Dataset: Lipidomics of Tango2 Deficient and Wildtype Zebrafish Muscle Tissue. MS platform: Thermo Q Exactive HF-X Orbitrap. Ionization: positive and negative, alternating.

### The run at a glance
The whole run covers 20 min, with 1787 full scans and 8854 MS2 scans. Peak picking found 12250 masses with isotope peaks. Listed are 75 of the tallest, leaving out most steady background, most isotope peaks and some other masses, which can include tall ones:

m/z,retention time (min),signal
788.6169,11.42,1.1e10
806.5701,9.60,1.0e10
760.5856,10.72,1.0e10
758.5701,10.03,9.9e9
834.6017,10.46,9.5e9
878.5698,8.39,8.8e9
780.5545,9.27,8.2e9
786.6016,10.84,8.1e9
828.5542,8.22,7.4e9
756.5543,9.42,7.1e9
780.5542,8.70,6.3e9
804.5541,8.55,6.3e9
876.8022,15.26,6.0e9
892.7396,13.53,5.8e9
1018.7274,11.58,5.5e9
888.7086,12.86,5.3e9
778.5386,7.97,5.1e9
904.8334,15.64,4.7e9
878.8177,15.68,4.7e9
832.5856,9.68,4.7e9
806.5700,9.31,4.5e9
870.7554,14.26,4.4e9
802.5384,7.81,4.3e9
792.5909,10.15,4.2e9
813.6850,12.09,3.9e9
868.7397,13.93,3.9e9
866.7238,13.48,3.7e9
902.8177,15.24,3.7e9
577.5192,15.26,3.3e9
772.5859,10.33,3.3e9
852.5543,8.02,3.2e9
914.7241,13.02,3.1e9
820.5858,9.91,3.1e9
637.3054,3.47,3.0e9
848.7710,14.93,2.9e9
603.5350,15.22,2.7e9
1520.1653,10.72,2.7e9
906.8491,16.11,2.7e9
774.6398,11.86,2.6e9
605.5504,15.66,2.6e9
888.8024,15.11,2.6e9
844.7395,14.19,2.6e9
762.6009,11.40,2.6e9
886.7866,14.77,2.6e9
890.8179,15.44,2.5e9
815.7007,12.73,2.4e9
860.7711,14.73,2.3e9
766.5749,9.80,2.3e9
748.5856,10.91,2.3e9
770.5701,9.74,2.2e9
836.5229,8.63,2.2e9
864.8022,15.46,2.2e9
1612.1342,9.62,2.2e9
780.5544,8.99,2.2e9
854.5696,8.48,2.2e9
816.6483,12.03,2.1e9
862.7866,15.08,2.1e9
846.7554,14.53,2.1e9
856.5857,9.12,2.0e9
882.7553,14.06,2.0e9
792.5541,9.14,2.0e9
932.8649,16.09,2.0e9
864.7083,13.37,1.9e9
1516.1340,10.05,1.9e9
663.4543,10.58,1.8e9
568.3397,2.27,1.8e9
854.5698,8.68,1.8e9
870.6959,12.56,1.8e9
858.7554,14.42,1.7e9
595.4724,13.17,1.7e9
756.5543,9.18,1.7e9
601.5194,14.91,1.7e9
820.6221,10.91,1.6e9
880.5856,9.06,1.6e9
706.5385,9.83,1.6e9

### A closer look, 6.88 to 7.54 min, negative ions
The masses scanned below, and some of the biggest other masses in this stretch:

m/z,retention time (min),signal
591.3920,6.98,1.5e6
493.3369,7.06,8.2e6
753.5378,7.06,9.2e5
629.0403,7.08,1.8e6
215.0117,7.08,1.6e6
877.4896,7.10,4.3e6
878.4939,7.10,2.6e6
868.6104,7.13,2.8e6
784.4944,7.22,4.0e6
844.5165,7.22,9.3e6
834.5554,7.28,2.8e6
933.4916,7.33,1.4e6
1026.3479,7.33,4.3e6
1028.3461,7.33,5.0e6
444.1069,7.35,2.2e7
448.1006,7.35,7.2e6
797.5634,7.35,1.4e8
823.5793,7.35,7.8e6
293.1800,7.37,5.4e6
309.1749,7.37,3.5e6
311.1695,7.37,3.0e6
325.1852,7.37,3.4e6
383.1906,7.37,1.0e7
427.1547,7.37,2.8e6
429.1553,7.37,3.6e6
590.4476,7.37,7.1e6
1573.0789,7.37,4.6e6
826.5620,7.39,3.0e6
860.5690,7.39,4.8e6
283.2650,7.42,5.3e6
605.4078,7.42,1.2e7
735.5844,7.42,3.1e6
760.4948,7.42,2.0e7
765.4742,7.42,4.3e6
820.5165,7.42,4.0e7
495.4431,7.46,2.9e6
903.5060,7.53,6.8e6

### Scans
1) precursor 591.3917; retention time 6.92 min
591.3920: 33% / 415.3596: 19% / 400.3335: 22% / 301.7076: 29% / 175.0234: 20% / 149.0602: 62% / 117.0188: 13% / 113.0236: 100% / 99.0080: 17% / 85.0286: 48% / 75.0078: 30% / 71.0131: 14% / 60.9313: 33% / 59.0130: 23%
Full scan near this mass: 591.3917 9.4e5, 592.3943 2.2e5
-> Losses from the precursor: C6H8O6 to 415.3596. Candidate ion formulas, none certain: C35H51N4O4-, score 0.20.

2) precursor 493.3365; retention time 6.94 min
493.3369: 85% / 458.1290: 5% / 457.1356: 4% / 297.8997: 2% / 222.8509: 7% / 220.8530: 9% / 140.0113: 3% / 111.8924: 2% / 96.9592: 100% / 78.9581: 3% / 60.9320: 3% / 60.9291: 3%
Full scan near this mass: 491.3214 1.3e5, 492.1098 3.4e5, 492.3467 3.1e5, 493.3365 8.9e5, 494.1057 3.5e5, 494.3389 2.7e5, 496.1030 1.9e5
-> Ion formula probably C29H49O4S-.

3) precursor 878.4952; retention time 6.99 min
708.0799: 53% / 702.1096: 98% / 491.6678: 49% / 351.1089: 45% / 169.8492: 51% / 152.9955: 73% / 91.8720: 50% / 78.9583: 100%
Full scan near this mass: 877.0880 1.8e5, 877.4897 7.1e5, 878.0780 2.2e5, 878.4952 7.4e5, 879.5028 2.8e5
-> Ion formula probably C47H74O13P-. What was isolated is the M+1 isotope of that ion.

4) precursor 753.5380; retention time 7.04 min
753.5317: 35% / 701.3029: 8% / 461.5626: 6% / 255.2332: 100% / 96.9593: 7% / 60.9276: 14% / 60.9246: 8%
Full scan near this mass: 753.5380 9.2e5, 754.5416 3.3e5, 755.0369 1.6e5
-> Candidate ion formulas, none certain: C39H77O13-, score 0.28.

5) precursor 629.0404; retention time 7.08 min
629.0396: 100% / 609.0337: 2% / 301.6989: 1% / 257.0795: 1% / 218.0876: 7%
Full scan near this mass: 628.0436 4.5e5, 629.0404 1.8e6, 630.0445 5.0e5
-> Reads as inorganic or metal-containing ion. This scan alone may not settle the call. Confidence 0.78.

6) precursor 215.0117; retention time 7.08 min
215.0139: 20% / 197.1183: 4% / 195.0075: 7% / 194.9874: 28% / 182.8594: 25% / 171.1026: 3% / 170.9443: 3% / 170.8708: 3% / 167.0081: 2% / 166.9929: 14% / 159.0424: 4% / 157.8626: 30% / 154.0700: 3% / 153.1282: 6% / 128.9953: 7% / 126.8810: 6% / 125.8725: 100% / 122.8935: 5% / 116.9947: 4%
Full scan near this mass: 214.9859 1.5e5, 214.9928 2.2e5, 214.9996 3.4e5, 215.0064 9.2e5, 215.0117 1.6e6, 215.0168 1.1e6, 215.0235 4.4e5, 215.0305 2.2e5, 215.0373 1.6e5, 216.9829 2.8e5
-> Reads as inorganic or metal-containing ion. Confidence 0.80. The spectrum may be mixed.

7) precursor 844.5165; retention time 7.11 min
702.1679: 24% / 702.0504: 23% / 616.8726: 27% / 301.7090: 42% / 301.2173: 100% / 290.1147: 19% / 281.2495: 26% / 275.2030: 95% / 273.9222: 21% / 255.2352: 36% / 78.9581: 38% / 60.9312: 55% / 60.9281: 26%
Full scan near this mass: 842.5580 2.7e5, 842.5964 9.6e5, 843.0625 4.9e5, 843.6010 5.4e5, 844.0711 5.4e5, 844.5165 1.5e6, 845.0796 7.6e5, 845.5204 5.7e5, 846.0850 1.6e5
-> Ion formula probably C47H75NO10P-. This scan alone may not settle the call.

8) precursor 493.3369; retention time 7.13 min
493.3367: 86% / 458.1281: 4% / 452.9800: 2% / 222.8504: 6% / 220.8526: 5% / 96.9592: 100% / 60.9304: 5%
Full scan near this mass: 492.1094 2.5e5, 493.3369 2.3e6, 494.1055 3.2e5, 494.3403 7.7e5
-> Ion formula probably C29H49O4S-.

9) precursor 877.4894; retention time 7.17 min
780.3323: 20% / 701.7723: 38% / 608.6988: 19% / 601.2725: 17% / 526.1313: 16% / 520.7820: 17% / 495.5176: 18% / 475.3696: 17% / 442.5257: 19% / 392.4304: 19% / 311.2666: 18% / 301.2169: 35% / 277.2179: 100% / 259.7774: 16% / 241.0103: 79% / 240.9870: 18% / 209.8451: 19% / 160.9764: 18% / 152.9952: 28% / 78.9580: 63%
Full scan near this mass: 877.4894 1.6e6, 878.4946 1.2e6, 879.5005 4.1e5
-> Likely the lipid PI 38:8 (C47H75O13P, [M-H]-).

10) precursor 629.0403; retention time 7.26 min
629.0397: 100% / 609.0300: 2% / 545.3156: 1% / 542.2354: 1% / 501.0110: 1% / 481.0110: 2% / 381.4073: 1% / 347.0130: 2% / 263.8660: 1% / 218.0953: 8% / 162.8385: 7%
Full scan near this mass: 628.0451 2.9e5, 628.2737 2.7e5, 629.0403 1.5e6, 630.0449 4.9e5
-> Reads as inorganic or metal-containing ion. This scan alone may not settle the call. Confidence 0.78.

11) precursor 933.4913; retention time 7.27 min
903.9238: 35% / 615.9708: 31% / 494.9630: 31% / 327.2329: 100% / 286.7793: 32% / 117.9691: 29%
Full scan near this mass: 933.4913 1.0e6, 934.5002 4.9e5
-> C46H79O15P2-; most likely C44H76O13P2 as [M+CH3COO]-. No structure assigned.

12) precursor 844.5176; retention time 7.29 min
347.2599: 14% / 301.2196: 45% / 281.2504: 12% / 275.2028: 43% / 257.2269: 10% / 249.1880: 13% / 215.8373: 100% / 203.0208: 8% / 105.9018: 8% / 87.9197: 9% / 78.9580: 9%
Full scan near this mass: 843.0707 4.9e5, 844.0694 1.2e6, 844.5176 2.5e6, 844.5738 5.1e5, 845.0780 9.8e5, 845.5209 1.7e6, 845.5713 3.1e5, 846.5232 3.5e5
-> Ion formula probably C47H75NO10P-. This scan alone may not settle the call. Confidence 0.74. The spectrum may be mixed.
Peaks:
- 347.2599 = C22H35O3-
- 301.2196 = C20H29O2-
- 281.2504 = C18H33O2-
- 275.2028 = C18H27O2-
- 249.1880 = C16H25O2-
- 203.0208 = C7H7O7-

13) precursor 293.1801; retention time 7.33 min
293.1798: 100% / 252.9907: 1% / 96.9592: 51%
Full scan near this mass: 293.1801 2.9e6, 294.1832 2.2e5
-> C14H29O4S-; most likely C14H30O4S as [M-H]-. No structure assigned.

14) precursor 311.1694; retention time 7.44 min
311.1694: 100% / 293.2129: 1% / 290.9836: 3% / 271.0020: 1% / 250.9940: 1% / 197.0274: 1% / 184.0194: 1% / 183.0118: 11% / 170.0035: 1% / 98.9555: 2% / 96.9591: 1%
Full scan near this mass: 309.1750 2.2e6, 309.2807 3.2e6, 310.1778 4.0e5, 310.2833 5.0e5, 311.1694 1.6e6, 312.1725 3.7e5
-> Composition C17H27O3S-; not identified further.

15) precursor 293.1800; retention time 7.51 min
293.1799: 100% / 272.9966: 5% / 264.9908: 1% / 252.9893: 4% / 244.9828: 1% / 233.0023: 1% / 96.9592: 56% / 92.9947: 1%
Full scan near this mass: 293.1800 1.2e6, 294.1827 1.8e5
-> C14H29O4S-; most likely C14H30O4S as [M-H]-. No structure assigned.

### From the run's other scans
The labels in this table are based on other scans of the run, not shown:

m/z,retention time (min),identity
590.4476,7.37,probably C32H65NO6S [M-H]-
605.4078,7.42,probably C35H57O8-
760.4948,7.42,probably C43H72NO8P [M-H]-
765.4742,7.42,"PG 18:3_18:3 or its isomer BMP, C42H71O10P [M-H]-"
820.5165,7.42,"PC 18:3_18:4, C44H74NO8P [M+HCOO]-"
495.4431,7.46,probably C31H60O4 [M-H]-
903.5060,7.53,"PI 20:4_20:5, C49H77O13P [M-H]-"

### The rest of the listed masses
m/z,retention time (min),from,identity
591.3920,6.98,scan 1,unlabelled
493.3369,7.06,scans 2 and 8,tentatively C29H49O4S-
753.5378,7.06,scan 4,unlabelled
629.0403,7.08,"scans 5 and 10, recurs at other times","probably an inorganic or metal-containing ion (perhaps background, or a peak's tail)"
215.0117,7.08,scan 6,probably an inorganic or metal-containing ion
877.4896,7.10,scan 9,"likely PI 38:8, C47H75O13P [M-H]-"
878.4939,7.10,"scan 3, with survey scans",probably an isotope peak of 877.4896
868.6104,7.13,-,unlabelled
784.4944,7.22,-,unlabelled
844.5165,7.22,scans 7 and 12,tentatively C47H75NO10P-
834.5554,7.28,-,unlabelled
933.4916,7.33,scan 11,probably C44H76O13P2 [M+CH3COO]-
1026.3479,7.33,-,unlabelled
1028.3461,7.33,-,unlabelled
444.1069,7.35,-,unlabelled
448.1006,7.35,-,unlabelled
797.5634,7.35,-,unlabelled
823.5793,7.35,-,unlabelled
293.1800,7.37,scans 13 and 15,probably C14H30O4S [M-H]-
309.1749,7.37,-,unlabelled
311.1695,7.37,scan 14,probably C17H27O3S-
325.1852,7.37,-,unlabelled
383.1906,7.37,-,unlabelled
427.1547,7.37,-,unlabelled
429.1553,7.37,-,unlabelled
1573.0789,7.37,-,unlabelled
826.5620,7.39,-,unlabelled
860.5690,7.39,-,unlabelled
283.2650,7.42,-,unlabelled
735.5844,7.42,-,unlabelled